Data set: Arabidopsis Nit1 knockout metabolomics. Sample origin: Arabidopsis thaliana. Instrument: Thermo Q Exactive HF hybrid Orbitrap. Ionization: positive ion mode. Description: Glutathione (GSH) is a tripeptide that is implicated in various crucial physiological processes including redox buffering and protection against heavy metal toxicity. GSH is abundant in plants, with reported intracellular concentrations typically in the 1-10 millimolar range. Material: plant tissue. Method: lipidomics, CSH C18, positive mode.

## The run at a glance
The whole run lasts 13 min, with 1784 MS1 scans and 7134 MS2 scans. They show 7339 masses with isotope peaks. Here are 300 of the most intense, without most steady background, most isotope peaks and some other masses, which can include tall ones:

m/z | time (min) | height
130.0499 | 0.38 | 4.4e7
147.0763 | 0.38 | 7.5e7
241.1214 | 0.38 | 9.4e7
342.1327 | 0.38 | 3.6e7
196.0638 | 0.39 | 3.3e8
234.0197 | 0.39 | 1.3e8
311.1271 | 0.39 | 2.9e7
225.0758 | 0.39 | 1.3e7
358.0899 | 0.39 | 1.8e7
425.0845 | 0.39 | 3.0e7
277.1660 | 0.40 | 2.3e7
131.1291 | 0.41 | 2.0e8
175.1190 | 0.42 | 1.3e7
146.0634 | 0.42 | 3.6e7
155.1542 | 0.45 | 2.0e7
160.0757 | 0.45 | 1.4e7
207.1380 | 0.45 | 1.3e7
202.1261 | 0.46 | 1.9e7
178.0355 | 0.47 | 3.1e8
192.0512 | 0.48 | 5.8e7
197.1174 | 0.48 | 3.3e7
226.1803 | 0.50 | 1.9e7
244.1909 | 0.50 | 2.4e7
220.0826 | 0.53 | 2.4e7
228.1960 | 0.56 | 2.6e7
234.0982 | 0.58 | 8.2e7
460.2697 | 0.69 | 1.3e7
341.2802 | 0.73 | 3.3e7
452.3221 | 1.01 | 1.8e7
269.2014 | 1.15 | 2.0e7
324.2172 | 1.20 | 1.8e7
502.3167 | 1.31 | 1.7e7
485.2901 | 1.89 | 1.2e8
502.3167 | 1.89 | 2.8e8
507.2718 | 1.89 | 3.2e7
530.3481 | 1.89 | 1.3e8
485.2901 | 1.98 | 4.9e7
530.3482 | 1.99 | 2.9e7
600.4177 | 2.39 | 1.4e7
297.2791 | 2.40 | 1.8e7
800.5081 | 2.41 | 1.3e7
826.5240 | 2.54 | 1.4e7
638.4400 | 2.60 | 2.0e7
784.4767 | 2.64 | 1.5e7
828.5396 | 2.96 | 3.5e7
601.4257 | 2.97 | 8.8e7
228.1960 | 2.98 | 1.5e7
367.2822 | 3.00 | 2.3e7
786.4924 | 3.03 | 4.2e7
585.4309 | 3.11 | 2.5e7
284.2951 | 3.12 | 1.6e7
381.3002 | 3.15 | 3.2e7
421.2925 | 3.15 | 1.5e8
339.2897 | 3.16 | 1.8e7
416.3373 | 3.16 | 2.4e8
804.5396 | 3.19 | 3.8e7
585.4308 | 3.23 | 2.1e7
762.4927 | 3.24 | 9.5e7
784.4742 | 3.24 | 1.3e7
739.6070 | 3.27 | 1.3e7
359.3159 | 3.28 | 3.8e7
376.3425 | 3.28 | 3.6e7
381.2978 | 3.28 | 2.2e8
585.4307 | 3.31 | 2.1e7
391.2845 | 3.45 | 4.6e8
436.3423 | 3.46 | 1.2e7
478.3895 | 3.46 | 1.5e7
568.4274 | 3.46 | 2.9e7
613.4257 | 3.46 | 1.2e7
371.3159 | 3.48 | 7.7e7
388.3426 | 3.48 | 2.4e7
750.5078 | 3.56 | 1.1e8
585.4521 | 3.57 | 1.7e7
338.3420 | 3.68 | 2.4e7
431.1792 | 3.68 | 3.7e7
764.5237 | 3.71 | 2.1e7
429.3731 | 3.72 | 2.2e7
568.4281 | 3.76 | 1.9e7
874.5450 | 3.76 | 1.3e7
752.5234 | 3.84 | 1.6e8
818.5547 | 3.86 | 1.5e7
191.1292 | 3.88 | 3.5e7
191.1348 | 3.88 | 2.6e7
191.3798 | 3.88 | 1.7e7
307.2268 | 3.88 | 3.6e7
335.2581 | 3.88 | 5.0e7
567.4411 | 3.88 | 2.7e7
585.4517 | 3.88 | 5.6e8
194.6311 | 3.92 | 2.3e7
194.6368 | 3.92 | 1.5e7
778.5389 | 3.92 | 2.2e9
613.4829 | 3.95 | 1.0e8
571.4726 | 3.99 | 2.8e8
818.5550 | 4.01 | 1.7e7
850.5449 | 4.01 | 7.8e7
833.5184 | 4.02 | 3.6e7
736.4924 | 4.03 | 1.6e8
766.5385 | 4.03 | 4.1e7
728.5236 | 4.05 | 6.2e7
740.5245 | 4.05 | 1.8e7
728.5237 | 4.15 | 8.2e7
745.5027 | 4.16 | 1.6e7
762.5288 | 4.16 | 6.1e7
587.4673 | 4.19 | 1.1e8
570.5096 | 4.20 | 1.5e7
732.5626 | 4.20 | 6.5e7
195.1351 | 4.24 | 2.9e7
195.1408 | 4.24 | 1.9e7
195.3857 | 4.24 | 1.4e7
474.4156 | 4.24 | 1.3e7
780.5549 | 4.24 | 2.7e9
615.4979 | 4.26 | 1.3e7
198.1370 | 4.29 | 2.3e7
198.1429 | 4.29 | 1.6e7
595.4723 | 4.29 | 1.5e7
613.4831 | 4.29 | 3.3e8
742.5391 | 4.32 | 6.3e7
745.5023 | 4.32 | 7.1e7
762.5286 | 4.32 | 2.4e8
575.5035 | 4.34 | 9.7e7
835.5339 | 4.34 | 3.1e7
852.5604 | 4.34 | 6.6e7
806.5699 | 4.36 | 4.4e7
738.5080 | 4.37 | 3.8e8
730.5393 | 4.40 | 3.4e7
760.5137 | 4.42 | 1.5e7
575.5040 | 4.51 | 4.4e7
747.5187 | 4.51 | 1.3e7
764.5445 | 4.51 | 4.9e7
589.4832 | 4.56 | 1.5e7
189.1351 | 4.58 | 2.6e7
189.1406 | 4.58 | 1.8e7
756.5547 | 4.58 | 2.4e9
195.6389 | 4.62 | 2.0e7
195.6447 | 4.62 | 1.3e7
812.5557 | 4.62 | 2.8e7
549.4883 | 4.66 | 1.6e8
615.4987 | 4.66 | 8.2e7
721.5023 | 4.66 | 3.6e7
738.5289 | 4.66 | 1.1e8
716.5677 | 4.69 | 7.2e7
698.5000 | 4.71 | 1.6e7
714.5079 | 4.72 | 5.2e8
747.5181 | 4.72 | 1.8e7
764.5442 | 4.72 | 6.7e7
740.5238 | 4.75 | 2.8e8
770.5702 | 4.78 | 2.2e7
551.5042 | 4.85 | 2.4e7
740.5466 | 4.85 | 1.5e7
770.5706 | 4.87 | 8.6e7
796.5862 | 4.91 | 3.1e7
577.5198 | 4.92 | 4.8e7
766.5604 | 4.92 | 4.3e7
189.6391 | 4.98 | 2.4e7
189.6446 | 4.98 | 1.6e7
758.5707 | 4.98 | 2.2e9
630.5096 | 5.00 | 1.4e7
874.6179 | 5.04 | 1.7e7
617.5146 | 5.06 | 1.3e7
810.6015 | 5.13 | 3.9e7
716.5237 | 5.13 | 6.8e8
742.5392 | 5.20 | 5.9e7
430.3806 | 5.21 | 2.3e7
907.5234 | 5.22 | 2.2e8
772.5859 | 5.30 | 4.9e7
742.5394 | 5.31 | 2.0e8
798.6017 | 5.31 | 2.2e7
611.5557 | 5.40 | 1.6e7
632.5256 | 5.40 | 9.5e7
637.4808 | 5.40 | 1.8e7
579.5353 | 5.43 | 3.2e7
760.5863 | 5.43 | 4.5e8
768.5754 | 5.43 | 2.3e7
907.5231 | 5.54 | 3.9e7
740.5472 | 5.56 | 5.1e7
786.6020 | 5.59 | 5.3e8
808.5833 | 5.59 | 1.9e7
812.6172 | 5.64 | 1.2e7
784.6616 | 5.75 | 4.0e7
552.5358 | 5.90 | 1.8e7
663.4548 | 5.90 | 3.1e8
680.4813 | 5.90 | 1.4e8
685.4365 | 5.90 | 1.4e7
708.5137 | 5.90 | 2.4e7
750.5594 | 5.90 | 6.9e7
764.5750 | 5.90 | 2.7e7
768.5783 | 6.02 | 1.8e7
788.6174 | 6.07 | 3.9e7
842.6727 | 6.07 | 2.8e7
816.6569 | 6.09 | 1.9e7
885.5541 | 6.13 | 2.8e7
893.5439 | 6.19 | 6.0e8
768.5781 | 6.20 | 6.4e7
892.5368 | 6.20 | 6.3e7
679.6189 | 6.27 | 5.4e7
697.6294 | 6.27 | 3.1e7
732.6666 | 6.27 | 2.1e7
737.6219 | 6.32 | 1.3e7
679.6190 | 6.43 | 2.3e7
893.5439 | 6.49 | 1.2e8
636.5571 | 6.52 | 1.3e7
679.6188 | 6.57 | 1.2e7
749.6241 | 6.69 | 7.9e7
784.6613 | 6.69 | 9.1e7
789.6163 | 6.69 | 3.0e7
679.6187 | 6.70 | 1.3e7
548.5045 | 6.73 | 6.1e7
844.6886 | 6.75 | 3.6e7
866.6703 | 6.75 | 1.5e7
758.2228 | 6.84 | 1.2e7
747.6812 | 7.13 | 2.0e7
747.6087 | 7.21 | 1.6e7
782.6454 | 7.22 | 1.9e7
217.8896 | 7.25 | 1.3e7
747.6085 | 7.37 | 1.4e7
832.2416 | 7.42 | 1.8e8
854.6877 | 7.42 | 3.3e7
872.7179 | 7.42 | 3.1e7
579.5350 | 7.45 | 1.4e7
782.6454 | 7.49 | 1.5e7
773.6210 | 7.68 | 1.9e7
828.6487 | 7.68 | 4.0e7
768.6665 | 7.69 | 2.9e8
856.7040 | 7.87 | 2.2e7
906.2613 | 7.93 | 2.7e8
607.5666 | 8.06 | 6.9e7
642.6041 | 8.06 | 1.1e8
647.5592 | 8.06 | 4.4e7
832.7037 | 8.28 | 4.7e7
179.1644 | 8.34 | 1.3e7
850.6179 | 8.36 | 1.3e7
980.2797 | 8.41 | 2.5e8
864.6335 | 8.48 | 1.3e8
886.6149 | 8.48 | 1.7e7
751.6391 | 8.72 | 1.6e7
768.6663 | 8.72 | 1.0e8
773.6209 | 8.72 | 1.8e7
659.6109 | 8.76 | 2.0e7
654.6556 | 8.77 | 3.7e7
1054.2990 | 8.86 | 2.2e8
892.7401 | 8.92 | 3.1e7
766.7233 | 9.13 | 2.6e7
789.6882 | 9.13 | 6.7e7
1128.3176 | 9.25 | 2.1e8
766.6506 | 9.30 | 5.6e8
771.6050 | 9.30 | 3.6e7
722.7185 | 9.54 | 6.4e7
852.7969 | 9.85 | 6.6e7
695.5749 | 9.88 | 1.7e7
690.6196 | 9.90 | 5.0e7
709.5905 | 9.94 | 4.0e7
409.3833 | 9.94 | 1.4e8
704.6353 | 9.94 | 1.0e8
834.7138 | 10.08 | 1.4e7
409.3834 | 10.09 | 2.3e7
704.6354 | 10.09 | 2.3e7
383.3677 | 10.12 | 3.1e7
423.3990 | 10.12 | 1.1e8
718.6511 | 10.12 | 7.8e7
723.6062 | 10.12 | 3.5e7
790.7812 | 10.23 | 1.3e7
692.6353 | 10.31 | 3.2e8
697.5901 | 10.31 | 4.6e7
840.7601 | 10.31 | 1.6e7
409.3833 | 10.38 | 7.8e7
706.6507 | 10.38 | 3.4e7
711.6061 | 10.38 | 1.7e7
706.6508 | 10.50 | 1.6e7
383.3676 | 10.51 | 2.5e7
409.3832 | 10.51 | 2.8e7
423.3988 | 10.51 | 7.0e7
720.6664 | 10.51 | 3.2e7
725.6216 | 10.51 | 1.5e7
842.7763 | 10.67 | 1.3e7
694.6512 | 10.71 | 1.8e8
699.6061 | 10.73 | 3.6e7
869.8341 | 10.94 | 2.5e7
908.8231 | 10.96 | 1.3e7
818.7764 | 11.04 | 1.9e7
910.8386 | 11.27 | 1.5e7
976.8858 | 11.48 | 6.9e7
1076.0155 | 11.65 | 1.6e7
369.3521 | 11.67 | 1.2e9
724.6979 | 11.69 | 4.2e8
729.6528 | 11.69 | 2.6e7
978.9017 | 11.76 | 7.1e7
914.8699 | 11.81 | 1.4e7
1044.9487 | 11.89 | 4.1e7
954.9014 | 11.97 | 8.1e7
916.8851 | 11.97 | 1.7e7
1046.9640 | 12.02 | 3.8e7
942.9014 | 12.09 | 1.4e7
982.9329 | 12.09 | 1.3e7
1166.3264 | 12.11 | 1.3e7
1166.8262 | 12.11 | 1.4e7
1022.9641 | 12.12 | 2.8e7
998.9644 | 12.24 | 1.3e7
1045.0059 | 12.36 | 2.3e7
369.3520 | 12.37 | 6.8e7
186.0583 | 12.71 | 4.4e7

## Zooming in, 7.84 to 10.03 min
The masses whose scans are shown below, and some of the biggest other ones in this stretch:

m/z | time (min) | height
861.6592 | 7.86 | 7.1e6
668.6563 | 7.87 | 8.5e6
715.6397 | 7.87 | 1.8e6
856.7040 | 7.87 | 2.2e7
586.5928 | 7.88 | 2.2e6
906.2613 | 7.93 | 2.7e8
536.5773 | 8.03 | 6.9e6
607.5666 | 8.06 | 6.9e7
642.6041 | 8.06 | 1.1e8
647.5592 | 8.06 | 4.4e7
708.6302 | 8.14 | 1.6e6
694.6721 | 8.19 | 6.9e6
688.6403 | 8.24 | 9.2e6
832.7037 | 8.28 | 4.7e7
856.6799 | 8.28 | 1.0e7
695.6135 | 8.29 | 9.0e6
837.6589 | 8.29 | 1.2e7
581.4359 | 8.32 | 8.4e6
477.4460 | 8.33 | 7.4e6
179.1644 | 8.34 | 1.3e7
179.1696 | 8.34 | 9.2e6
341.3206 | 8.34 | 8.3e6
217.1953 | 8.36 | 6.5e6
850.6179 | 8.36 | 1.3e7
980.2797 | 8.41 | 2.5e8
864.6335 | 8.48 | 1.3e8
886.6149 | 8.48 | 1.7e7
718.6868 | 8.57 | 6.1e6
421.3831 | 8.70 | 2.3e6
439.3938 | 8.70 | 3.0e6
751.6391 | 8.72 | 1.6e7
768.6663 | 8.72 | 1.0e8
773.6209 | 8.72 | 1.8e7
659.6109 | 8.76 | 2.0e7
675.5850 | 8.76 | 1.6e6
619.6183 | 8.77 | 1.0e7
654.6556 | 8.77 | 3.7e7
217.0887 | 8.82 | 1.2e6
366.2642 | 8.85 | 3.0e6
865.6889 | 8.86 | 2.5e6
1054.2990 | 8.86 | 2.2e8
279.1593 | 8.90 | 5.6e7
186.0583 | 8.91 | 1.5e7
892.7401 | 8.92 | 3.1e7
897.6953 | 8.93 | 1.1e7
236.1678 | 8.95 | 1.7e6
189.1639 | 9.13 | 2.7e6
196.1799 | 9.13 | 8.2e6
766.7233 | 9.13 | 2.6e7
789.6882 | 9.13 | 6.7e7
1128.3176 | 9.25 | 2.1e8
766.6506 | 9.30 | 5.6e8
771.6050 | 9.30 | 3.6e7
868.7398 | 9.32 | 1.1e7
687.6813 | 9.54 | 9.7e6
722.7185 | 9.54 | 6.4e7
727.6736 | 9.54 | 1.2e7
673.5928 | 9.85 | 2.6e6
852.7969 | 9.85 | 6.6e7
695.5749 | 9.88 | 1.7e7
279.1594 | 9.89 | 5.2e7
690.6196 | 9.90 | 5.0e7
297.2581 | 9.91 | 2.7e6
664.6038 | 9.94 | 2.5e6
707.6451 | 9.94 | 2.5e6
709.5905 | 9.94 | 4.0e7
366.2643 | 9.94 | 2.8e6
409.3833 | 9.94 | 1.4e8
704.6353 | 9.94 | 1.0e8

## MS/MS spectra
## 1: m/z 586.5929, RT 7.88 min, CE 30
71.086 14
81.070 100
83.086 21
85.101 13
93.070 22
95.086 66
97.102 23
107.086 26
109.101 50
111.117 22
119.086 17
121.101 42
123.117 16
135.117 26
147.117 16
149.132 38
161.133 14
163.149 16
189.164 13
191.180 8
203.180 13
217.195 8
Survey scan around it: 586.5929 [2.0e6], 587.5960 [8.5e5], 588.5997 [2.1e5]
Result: Best ion formula, uncertain: C40H76NO+. Estimated probability 0.88.
Assigned peaks:
- m/z 71.086 C5H11+
- m/z 81.070 C6H9+
- m/z 83.086 C6H11+
- m/z 85.101 C6H13+
- m/z 93.070 C7H9+
- m/z 95.086 C7H11+
- m/z 97.102 C7H13+
- m/z 107.086 C8H11+
- m/z 109.101 C8H13+
- m/z 111.117 C8H15+
- m/z 119.086 C9H11+
- m/z 123.117 C9H15+
- m/z 135.117 C10H15+
- m/z 147.117 C11H15+
- m/z 149.132 C11H17+
- m/z 161.133 C12H17+
- m/z 163.149 C12H19+
- m/z 189.164 C14H21+
- m/z 191.180 C14H23+
- m/z 203.180 C15H23+
- m/z 217.195 C16H25+

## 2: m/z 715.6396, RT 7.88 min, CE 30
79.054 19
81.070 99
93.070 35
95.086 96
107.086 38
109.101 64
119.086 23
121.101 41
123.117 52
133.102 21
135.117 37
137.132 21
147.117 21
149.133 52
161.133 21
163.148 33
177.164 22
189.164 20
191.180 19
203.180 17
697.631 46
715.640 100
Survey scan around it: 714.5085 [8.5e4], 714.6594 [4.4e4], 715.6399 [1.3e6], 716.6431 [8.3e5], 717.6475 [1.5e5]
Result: Best ion formula, uncertain: C50H83O2+. Estimated probability 0.61.
Assigned peaks:
- m/z 79.054 C6H7+
- m/z 81.070 C6H9+
- m/z 93.070 C7H9+
- m/z 95.086 C7H11+
- m/z 107.086 C8H11+
- m/z 109.101 C8H13+
- m/z 119.086 C9H11+
- m/z 123.117 C9H15+
- m/z 133.102 C10H13+
- m/z 135.117 C10H15+
- m/z 137.132 C10H17+
- m/z 147.117 C11H15+
- m/z 149.133 C11H17+
- m/z 161.133 C12H17+
- m/z 163.148 C12H19+
- m/z 177.164 C13H21+
- m/z 189.164 C14H21+
- m/z 191.180 C14H23+
- m/z 203.180 C15H23+
- m/z 697.631 C50H81O+ (H2O lost)
- m/z 715.640 C50H83O2+ precursor

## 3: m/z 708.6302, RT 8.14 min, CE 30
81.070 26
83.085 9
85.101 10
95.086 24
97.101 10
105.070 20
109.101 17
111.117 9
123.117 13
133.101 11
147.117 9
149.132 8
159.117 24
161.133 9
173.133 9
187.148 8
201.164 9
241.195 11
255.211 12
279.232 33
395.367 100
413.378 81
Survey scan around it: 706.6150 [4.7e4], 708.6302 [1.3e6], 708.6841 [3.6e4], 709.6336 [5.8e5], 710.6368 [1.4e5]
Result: Ion C47H82NO3+, likely [M+NH4]+ of C47H78O3; structure open. Estimated probability 0.95. Likely class: Steroids and steroid derivatives.
Assigned peaks:
- m/z 81.070 C6H9+
- m/z 83.085 C6H11+
- m/z 85.101 C6H13+
- m/z 95.086 C7H11+
- m/z 97.101 C7H13+
- m/z 105.070 C8H9+
- m/z 109.101 C8H13+
- m/z 111.117 C8H15+
- m/z 123.117 C9H15+
- m/z 133.101 C10H13+
- m/z 147.117 C11H15+
- m/z 149.132 C11H17+
- m/z 159.117 C12H15+
- m/z 161.133 C12H17+
- m/z 173.133 C13H17+
- m/z 187.148 C14H19+
- m/z 201.164 C15H21+
- m/z 241.195 C18H25+
- m/z 255.211 C19H27+
- m/z 279.232 C18H31O2+
- m/z 395.367 C29H47+
- m/z 413.378 C29H49O+

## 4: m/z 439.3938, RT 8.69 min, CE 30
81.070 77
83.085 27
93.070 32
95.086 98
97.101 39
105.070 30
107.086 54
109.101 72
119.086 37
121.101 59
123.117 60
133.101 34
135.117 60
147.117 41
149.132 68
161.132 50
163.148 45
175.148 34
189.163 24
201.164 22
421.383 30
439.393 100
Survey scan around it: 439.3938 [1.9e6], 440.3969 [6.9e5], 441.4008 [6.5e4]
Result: Best ion formula, uncertain: C31H51O+. Estimated probability 0.82.
Assigned peaks:
- m/z 81.070 C6H9+
- m/z 83.085 C6H11+
- m/z 93.070 C7H9+
- m/z 95.086 C7H11+
- m/z 97.101 C7H13+
- m/z 105.070 C8H9+
- m/z 107.086 C8H11+
- m/z 109.101 C8H13+
- m/z 119.086 C9H11+
- m/z 123.117 C9H15+
- m/z 133.101 C10H13+
- m/z 135.117 C10H15+
- m/z 147.117 C11H15+
- m/z 149.132 C11H17+
- m/z 161.132 C12H17+
- m/z 163.148 C12H19+
- m/z 175.148 C13H19+
- m/z 189.163 C14H21+
- m/z 201.164 C15H21+
- m/z 421.383 C31H49+ (H2O lost)
- m/z 439.393 C31H51O+ precursor

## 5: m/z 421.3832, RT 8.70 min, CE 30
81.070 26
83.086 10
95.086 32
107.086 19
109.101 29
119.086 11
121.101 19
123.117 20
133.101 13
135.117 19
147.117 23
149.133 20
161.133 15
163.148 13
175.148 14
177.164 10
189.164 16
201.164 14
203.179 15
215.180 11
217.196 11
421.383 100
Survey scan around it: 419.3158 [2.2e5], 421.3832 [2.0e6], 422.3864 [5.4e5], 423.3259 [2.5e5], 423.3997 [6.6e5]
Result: Comes out with scan 4, which has this ion among its fragments, so it may be a piece formed before the scan. Without that clue: The ion is C31H49+. Estimated probability 0.91.
Assigned peaks:
- m/z 81.070 C6H9+
- m/z 83.086 C6H11+
- m/z 95.086 C7H11+
- m/z 107.086 C8H11+
- m/z 109.101 C8H13+
- m/z 119.086 C9H11+
- m/z 123.117 C9H15+
- m/z 133.101 C10H13+
- m/z 135.117 C10H15+
- m/z 147.117 C11H15+
- m/z 149.133 C11H17+
- m/z 161.133 C12H17+
- m/z 163.148 C12H19+
- m/z 175.148 C13H19+
- m/z 177.164 C13H21+
- m/z 189.164 C14H21+
- m/z 201.164 C15H21+
- m/z 203.179 C15H23+
- m/z 215.180 C16H23+
- m/z 217.196 C16H25+
- m/z 421.383 C31H49+ precursor

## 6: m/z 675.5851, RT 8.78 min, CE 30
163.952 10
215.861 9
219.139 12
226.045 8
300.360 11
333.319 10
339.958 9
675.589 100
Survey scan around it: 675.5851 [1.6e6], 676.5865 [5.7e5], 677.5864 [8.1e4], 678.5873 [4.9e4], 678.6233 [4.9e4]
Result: Best ion formula, uncertain: C45H80KO+. Another ion of the same compound would help confirm this.

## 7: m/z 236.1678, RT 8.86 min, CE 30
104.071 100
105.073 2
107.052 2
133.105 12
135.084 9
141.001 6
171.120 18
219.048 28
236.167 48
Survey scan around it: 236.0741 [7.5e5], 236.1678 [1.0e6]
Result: Formula candidates: C11H26NO2S+, score 0.26. By mass alone: 104.071 C4H10NO2+.

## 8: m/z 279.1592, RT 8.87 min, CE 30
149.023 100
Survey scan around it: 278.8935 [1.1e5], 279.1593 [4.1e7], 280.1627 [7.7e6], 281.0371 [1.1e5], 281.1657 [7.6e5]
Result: Tentatively Dibutyl phthalate, CCCCOC(=O)c1ccccc1C(=O)OCCCC or a related isomer (C16H22O4, [M+H]+). Estimated probability 0.52. Likely class: Benzene and substituted derivatives.
Possible structures for C16H22O4 [M+H]+ (probability):
- Dibutyl phthalate, CCCCOC(=O)c1ccccc1C(=O)OCCCC (0.47)
- Diisobutyl phthalate, CC(C)COC(=O)c1ccccc1C(=O)OCC(C)C (0.06)
- Octyl hydrogen phthalate, CCCCCCCCOC(=O)c1ccccc1C(=O)O (0.05)
- none of these (0.42)
Assigned peaks:
- m/z 149.023 C8H5O3+

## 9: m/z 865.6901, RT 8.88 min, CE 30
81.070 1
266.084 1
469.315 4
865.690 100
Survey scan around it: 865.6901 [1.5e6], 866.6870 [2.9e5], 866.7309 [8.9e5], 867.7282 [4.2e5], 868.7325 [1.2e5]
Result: [M+Na]+ of C53H94O7; probably CCCCCCCCCCCCCCCCCC(=O)OCC1OC(OC2CCC3(C)C(=CCC4C3CCC3(C)C(C(C)CCC(CC)C(C)C)CCC43)C2)C(O)C(O)C1O or a near isomer. Estimated probability 0.85. Likely class: Steroids and steroid derivatives. Another ion of the same compound would help confirm this.
Assigned peaks:
- m/z 81.070 C6H9+
- m/z 865.690 C53H94NaO7+ precursor

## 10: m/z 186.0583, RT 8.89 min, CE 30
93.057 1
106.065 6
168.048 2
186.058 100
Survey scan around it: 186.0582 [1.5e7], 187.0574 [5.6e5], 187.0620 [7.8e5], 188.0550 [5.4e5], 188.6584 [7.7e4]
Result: Best ion formula, uncertain: C8H12NO2S+. This spectrum alone may not be enough to confirm it. Estimated probability 0.73.
Assigned peaks:
- m/z 93.057 C6H7N+•
- m/z 106.065 C7H8N+ (CH4O2S lost)
- m/z 168.048 C8H10NOS+ (H2O lost)
- m/z 186.058 C8H12NO2S+ precursor

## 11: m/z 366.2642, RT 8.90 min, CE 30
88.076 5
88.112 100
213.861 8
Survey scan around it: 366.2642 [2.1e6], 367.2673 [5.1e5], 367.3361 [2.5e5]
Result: Best ion formula, uncertain: C21H36NO4+. Estimated probability 0.82.
Assigned peaks:
- m/z 88.076 C4H10NO+
- m/z 88.112 C5H14N+

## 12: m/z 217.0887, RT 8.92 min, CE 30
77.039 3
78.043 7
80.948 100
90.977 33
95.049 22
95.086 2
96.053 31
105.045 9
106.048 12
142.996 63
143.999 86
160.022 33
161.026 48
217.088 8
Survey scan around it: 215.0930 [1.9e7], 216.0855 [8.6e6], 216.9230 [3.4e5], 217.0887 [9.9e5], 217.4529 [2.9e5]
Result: Precursor loses C4H8 to 161.026. By mass alone: 95.049 C6H7O+.

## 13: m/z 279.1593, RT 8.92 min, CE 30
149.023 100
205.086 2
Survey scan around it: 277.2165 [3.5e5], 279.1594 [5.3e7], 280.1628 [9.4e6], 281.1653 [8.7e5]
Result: Tentatively Dibutyl phthalate, CCCCOC(=O)c1ccccc1C(=O)OCCCC or a related isomer (C16H22O4, [M+H]+). Estimated probability 0.62. Likely class: Benzene and substituted derivatives.
Possible structures for C16H22O4 [M+H]+ (probability):
- Dibutyl phthalate, CCCCOC(=O)c1ccccc1C(=O)OCCCC (0.48)
- Diisobutyl phthalate, CC(C)COC(=O)c1ccccc1C(=O)OCC(C)C (0.07)
- Octyl hydrogen phthalate, CCCCCCCCOC(=O)c1ccccc1C(=O)O (0.06)
- none of these (0.39)
Assigned peaks:
- m/z 149.023 C8H5O3+

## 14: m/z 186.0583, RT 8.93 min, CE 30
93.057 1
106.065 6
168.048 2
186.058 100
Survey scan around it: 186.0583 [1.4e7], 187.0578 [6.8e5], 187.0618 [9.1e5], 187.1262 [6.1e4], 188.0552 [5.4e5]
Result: Best ion formula, uncertain: C8H12NO2S+. This spectrum alone may not be enough to confirm it. Estimated probability 0.82.
Assigned peaks:
- m/z 93.057 C6H7N+•
- m/z 106.065 C7H8N+ (CH4O2S lost)
- m/z 168.048 C8H10NOS+ (H2O lost)
- m/z 186.058 C8H12NO2S+ precursor

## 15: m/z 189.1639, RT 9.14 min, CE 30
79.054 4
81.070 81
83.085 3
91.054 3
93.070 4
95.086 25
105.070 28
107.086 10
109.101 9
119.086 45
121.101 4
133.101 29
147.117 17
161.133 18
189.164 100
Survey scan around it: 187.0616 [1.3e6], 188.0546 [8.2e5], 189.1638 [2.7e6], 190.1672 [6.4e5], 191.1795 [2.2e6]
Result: The ion is C14H21+. Estimated probability 1.00.
Assigned peaks:
- m/z 79.054 C6H7+
- m/z 81.070 C6H9+
- m/z 93.070 C7H9+ (C7H12 lost)
- m/z 95.086 C7H11+ (C7H10 lost)
- m/z 105.070 C8H9+ (C6H12 lost)
- m/z 107.086 C8H11+ (C6H10 lost)
- m/z 109.101 C8H13+ (C6H8 lost)
- m/z 119.086 C9H11+ (C5H10 lost)
- m/z 133.101 C10H13+ (C4H8 lost)
- m/z 147.117 C11H15+ (C3H6 lost)
- m/z 161.133 C12H17+ (C2H4 lost)
- m/z 189.164 C14H21+ precursor

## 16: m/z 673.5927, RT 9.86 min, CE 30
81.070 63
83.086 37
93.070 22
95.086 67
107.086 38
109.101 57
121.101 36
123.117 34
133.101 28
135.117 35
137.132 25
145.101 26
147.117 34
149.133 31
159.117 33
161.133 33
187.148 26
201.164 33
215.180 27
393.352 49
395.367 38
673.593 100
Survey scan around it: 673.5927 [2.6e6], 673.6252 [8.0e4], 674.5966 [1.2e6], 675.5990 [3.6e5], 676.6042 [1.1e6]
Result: The ion is C47H77O2+. Another ion of the same compound would help confirm this. Estimated probability 0.91.
Assigned peaks:
- m/z 81.070 C6H9+
- m/z 83.086 C6H11+
- m/z 93.070 C7H9+
- m/z 95.086 C7H11+
- m/z 107.086 C8H11+
- m/z 109.101 C8H13+
- m/z 123.117 C9H15+
- m/z 133.101 C10H13+
- m/z 135.117 C10H15+
- m/z 137.132 C10H17+
- m/z 145.101 C11H13+
- m/z 147.117 C11H15+
- m/z 149.133 C11H17+
- m/z 159.117 C12H15+
- m/z 161.133 C12H17+
- m/z 187.148 C14H19+
- m/z 201.164 C15H21+
- m/z 215.180 C16H23+
- m/z 393.352 C29H45+
- m/z 395.367 C29H47+
- m/z 673.593 C47H77O2+ precursor

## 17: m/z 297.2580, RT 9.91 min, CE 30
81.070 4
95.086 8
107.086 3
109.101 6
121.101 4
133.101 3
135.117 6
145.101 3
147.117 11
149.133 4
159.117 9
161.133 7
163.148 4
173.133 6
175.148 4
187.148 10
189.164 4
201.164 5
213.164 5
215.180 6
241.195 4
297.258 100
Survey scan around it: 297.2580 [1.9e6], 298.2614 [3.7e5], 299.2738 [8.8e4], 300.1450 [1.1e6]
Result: The ion is C22H33+. Estimated probability 0.92.
Assigned peaks:
- m/z 81.070 C6H9+
- m/z 95.086 C7H11+
- m/z 107.086 C8H11+
- m/z 109.101 C8H13+
- m/z 133.101 C10H13+
- m/z 135.117 C10H15+
- m/z 145.101 C11H13+
- m/z 147.117 C11H15+
- m/z 149.133 C11H17+
- m/z 159.117 C12H15+
- m/z 161.133 C12H17+
- m/z 163.148 C12H19+
- m/z 173.133 C13H17+
- m/z 175.148 C13H19+
- m/z 187.148 C14H19+
- m/z 189.164 C14H21+
- m/z 201.164 C15H21+ (C7H12 lost)
- m/z 213.164 C16H21+ (C6H12 lost)
- m/z 215.180 C16H23+ (C6H10 lost)
- m/z 241.195 C18H25+ (C4H8 lost)
- m/z 297.258 C22H33+ precursor

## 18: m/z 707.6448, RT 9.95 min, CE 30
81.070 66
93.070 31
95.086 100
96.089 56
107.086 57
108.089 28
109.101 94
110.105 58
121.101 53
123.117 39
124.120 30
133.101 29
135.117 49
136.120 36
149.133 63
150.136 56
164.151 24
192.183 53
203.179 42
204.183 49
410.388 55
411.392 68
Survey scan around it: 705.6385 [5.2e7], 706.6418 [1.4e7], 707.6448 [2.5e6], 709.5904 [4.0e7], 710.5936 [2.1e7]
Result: The ion is C47H83N2O2+. Another ion of the same compound would help confirm this. Estimated probability 0.93.
Assigned peaks:
- m/z 81.070 C6H9+
- m/z 93.070 C7H9+
- m/z 95.086 C7H11+
- m/z 107.086 C8H11+
- m/z 109.101 C8H13+
- m/z 123.117 C9H15+
- m/z 133.101 C10H13+
- m/z 135.117 C10H15+
- m/z 149.133 C11H17+
- m/z 203.179 C15H23+

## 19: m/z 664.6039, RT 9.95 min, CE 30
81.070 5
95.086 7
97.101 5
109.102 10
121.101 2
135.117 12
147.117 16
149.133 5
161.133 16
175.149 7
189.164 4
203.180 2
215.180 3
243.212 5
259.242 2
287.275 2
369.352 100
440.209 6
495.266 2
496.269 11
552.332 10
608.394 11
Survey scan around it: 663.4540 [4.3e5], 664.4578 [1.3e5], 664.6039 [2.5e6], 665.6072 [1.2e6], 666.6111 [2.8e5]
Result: Level 3: CE 18:3 | C45H74O2 | [M+NH4]+.
Assigned peaks:
- m/z 81.070 C6H9+
- m/z 95.086 C7H11+
- m/z 97.101 C7H13+
- m/z 109.102 C8H13+
- m/z 135.117 C10H15+
- m/z 147.117 C11H15+
- m/z 149.133 C11H17+
- m/z 161.133 C12H17+
- m/z 175.149 C13H19+
- m/z 189.164 C14H21+
- m/z 243.212 C18H27+
- m/z 369.352 C27H45+

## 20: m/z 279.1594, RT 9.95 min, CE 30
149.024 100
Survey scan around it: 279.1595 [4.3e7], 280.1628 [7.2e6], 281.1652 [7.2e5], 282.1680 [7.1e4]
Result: Tentatively Dibutyl phthalate, CCCCOC(=O)c1ccccc1C(=O)OCCCC or a related isomer (C16H22O4, [M+H]+). Estimated probability 0.63. Likely class: Benzene and substituted derivatives.
Possible structures for C16H22O4 [M+H]+ (probability):
- Dibutyl phthalate, CCCCOC(=O)c1ccccc1C(=O)OCCCC (0.48)
- Diisobutyl phthalate, CC(C)COC(=O)c1ccccc1C(=O)OCC(C)C (0.07)
- Octyl hydrogen phthalate, CCCCCCCCOC(=O)c1ccccc1C(=O)O (0.06)
- none of these (0.39)
Assigned peaks:
- m/z 149.024 C8H5O3+

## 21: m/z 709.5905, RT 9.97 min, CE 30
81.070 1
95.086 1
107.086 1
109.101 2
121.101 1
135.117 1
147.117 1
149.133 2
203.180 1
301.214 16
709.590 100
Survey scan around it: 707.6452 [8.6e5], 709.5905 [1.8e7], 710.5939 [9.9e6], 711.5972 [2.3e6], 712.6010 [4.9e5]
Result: Ion C48H78NaO2+, likely [M+Na]+ of C48H78O2; structure open. Another ion of the same compound would help confirm this. Estimated probability 0.85.
Assigned peaks:
- m/z 81.070 C6H9+
- m/z 95.086 C7H11+
- m/z 107.086 C8H11+
- m/z 109.101 C8H13+
- m/z 135.117 C10H15+
- m/z 147.117 C11H15+
- m/z 149.133 C11H17+
- m/z 203.180 C15H23+
- m/z 301.214 C18H30NaO2+
- m/z 709.590 C48H78NaO2+ precursor

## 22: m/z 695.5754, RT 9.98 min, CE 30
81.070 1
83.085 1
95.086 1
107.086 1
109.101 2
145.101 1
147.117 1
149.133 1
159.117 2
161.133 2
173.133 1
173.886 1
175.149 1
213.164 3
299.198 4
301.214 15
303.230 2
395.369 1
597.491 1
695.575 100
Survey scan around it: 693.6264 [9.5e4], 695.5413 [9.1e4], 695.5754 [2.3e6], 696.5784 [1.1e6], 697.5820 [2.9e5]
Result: A weak lead: CE 20:4, C47H76O2, [M+Na]+. Another ion of the same compound would help confirm this. Estimated probability 0.68.
Assigned peaks:
- m/z 81.070 C6H9+
- m/z 95.086 C7H11+
- m/z 107.086 C8H11+
- m/z 109.101 C8H13+
- m/z 145.101 C11H13+
- m/z 147.117 C11H15+
- m/z 159.117 C12H15+
- m/z 161.133 C12H17+
- m/z 173.133 C13H17+
- m/z 213.164 C16H21+
- m/z 299.198 C18H28NaO2+
- m/z 301.214 C18H30NaO2+
- m/z 303.230 C18H32NaO2+
- m/z 695.575 C47H76NaO2+ precursor

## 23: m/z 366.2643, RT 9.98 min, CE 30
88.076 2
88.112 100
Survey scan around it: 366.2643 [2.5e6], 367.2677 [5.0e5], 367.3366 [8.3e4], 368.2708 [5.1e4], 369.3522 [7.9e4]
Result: Best ion formula, uncertain: C21H36NO4+. Estimated probability 0.89.
Assigned peaks:
- m/z 88.112 C5H14N+

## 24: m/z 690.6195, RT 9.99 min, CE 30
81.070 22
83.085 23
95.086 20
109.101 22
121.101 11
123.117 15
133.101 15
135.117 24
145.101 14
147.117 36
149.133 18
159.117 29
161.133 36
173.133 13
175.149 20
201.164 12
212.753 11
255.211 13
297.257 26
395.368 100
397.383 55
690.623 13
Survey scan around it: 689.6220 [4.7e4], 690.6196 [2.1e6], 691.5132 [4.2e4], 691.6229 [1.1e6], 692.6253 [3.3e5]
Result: Elutes with scan 22, and the two masses fit one molecule, C47H76O2, as [M+Na]+ there and [M+NH4]+ here. So this ion is probably C47H80NO2+.
Possible structures for C47H76O2 [M+NH4]+ (probability):
- CCCCCC=CCC=CCC=CCCCCC(=O)OC1CCC2(C)C(=CCC3C2CCC2(C)C(C(C)C=CC(CC)C(C)C)CCC32)C1 (0.16)
- none of these (0.84)
Assigned peaks:
- m/z 81.070 C6H9+
- m/z 83.085 C6H11+
- m/z 95.086 C7H11+
- m/z 109.101 C8H13+
- m/z 123.117 C9H15+
- m/z 133.101 C10H13+
- m/z 135.117 C10H15+
- m/z 145.101 C11H13+
- m/z 147.117 C11H15+
- m/z 149.133 C11H17+
- m/z 159.117 C12H15+
- m/z 161.133 C12H17+
- m/z 173.133 C13H17+
- m/z 175.149 C13H19+
- m/z 201.164 C15H21+
- m/z 255.211 C19H27+
- m/z 395.368 C29H47+
- m/z 397.383 C29H49+
- m/z 690.623 C47H80NO2+ precursor

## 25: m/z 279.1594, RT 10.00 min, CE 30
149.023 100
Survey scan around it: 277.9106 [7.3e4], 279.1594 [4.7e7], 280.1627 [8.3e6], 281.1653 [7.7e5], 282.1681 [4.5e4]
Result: Tentatively Dibutyl phthalate, CCCCOC(=O)c1ccccc1C(=O)OCCCC or a related isomer (C16H22O4, [M+H]+). Estimated probability 0.63.
Possible structures for C16H22O4 [M+H]+ (probability):
- Dibutyl phthalate, CCCCOC(=O)c1ccccc1C(=O)OCCCC (0.47)
- Diisobutyl phthalate, CC(C)COC(=O)c1ccccc1C(=O)OCC(C)C (0.06)
- Octyl hydrogen phthalate, CCCCCCCCOC(=O)c1ccccc1C(=O)O (0.05)
- none of these (0.42)
Assigned peaks:
- m/z 149.023 C8H5O3+

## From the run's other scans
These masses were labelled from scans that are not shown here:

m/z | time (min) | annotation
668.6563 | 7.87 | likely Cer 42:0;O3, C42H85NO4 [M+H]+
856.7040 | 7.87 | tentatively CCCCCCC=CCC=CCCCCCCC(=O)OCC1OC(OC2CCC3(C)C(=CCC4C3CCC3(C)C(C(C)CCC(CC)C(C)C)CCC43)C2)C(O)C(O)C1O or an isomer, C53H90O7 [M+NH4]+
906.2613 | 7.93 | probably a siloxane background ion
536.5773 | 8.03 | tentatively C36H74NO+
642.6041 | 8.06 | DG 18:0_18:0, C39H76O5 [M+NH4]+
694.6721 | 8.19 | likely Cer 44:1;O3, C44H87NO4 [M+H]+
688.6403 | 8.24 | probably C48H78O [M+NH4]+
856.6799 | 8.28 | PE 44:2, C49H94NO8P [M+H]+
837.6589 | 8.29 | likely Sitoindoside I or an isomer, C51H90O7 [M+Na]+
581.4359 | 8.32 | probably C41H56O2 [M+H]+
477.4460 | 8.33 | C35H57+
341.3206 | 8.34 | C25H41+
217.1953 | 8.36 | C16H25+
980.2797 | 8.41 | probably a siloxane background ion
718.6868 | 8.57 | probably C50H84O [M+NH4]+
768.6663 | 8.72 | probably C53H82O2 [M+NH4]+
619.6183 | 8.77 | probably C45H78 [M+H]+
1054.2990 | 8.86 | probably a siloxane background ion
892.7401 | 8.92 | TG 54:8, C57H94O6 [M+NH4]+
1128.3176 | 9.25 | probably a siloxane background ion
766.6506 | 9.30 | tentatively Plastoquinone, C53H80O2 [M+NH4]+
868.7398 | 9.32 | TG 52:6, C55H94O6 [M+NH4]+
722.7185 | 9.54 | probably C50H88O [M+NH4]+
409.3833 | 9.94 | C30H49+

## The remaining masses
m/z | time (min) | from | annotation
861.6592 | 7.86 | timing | probably [M+Na]+ of the molecule that gives 856.7040 (C53H90O7)
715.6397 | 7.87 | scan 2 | tentatively C50H83O2+
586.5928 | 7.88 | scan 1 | tentatively C40H76NO+
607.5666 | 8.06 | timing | probably [M+H-H2O]+ of the molecule that gives 642.6041 (DG 18:0_18:0)
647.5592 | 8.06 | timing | probably [M+Na]+ of the molecule that gives 642.6041 (DG 18:0_18:0)
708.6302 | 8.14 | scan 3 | probably C47H78O3 [M+NH4]+
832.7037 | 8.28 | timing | probably [M+NH4]+ of the molecule that gives 837.6589 (likely Sitoindoside I or an isomer)
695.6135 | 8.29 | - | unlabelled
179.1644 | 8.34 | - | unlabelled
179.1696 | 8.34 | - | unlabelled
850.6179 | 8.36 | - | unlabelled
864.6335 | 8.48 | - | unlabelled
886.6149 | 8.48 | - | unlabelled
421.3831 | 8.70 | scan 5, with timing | C31H49+, probably an in-source fragment of the molecule that gives 439.3938 (tentatively C31H51O+)
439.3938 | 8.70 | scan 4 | tentatively C31H51O+
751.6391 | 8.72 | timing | probably [M+H]+ of the molecule that gives 768.6663 (C53H82O2)
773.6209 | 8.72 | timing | probably [M+Na]+ of the molecule that gives 768.6663 (C53H82O2)
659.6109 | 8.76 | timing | probably [M+Na]+ of the molecule that gives 675.5850 (tentatively C45H80O)
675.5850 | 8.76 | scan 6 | tentatively C45H80KO+, which with 659.6109 and 654.6556 fits [M+K]+ of C45H80O
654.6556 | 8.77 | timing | probably [M+NH4]+ of the molecule that gives 675.5850 (tentatively C45H80O)
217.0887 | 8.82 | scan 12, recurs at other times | unlabelled (perhaps background, or a peak's tail)
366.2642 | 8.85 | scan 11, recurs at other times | tentatively C21H36NO4+ (perhaps background, or a peak's tail)
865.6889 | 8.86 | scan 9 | likely CCCCCCCCCCCCCCCCCC(=O)OCC1OC(OC2CCC3(C)C(=CCC4C3CCC3(C)C(C(C)CCC(CC)C(C)C)CCC43)C2)C(O)C(O)C1O or an isomer, C53H94O7 [M+Na]+
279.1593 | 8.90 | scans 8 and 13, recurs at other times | tentatively Dibutyl phthalate or an isomer, C16H22O4 [M+H]+, usually a lab contaminant (perhaps background, or a peak's tail)
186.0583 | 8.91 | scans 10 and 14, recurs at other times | tentatively C8H12NO2S+ (perhaps background, or a peak's tail)
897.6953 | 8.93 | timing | probably [M+Na]+ of the molecule that gives 892.7401 (TG 54:8)
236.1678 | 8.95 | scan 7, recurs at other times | unlabelled (perhaps background, or a peak's tail)
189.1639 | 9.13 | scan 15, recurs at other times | C14H21+ (perhaps background, or a peak's tail)
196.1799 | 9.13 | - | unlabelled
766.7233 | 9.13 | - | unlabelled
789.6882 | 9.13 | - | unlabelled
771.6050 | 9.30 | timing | probably [M+Na]+ of the molecule that gives 766.6506 (tentatively Plastoquinone)
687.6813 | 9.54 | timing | probably [M+H-H2O]+ of the molecule that gives 722.7185 (C50H88O)
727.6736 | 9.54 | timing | probably [M+Na]+ of the molecule that gives 722.7185 (C50H88O)
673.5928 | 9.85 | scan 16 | probably C47H77O2+
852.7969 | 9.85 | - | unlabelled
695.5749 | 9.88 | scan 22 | tentatively CE 20:4, C47H76O2 [M+Na]+
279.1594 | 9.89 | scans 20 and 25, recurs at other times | tentatively Dibutyl phthalate or an isomer, C16H22O4 [M+H]+, usually a lab contaminant (perhaps background, or a peak's tail)
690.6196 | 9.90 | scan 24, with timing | probably [M+NH4]+ of the molecule that gives 695.5749 (tentatively CE 20:4)
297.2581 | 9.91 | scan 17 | C22H33+
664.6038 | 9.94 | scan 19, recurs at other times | CE 18:3, C45H74O2 [M+NH4]+ (perhaps background, or a peak's tail)
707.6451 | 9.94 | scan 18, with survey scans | probably an isotope peak of 704.6353, and not the ion that its scan alone suggests
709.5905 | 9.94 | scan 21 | probably C48H78O2 [M+Na]+
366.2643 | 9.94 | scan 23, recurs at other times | tentatively C21H36NO4+ (perhaps background, or a peak's tail)
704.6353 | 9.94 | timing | probably [M+NH4]+ of the molecule that gives 709.5905 (C48H78O2)

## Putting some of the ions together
- At 7.87 min, 2 masses probably come from one molecule, tentatively CCCCCCC=CCC=CCCCCCCC(=O)OCC1OC(OC2CCC3(C)C(=CCC4C3CCC3(C)C(C(C)CCC(CC)C(C)C)CCC43)C2)C(O)C(O)C1O or an isomer (C53H90O7): 856.7040 [M+NH4]+ and 861.6592 [M+Na]+.
- At 8.06 min, 3 masses probably come from one molecule, DG 18:0_18:0 (C39H76O5): 642.6041 [M+NH4]+, 647.5592 [M+Na]+ and 607.5666 [M+H-H2O]+.
- At 8.29 min, 2 masses probably come from one molecule, likely Sitoindoside I or an isomer (C51H90O7): 837.6589 [M+Na]+ and 832.7037 [M+NH4]+.
- At 8.72 min, 3 masses probably come from one molecule, C53H82O2: 768.6663 [M+NH4]+, 751.6391 [M+H]+ and 773.6209 [M+Na]+.
- At 8.76 min, 3 masses probably come from one molecule, C45H80O: 675.5850 [M+K]+, 659.6109 [M+Na]+ and 654.6556 [M+NH4]+.
- At 8.92 min, 2 masses probably come from one molecule, TG 54:8 (C57H94O6): 892.7401 [M+NH4]+ and 897.6953 [M+Na]+.
- At 9.30 min, 2 masses probably come from one molecule, tentatively Plastoquinone (C53H80O2): 766.6506 [M+NH4]+ and 771.6050 [M+Na]+.
- At 9.54 min, 3 masses probably come from one molecule, C50H88O: 722.7185 [M+NH4]+, 727.6736 [M+Na]+ and 687.6813 [M+H-H2O]+.
- At 9.88 min, 2 masses probably come from one molecule, tentatively CE 20:4 (C47H76O2): 695.5749 [M+Na]+ and 690.6196 [M+NH4]+.
- At 9.94 min, 2 masses probably come from one molecule, C48H78O2: 709.5905 [M+Na]+ and 704.6353 [M+NH4]+.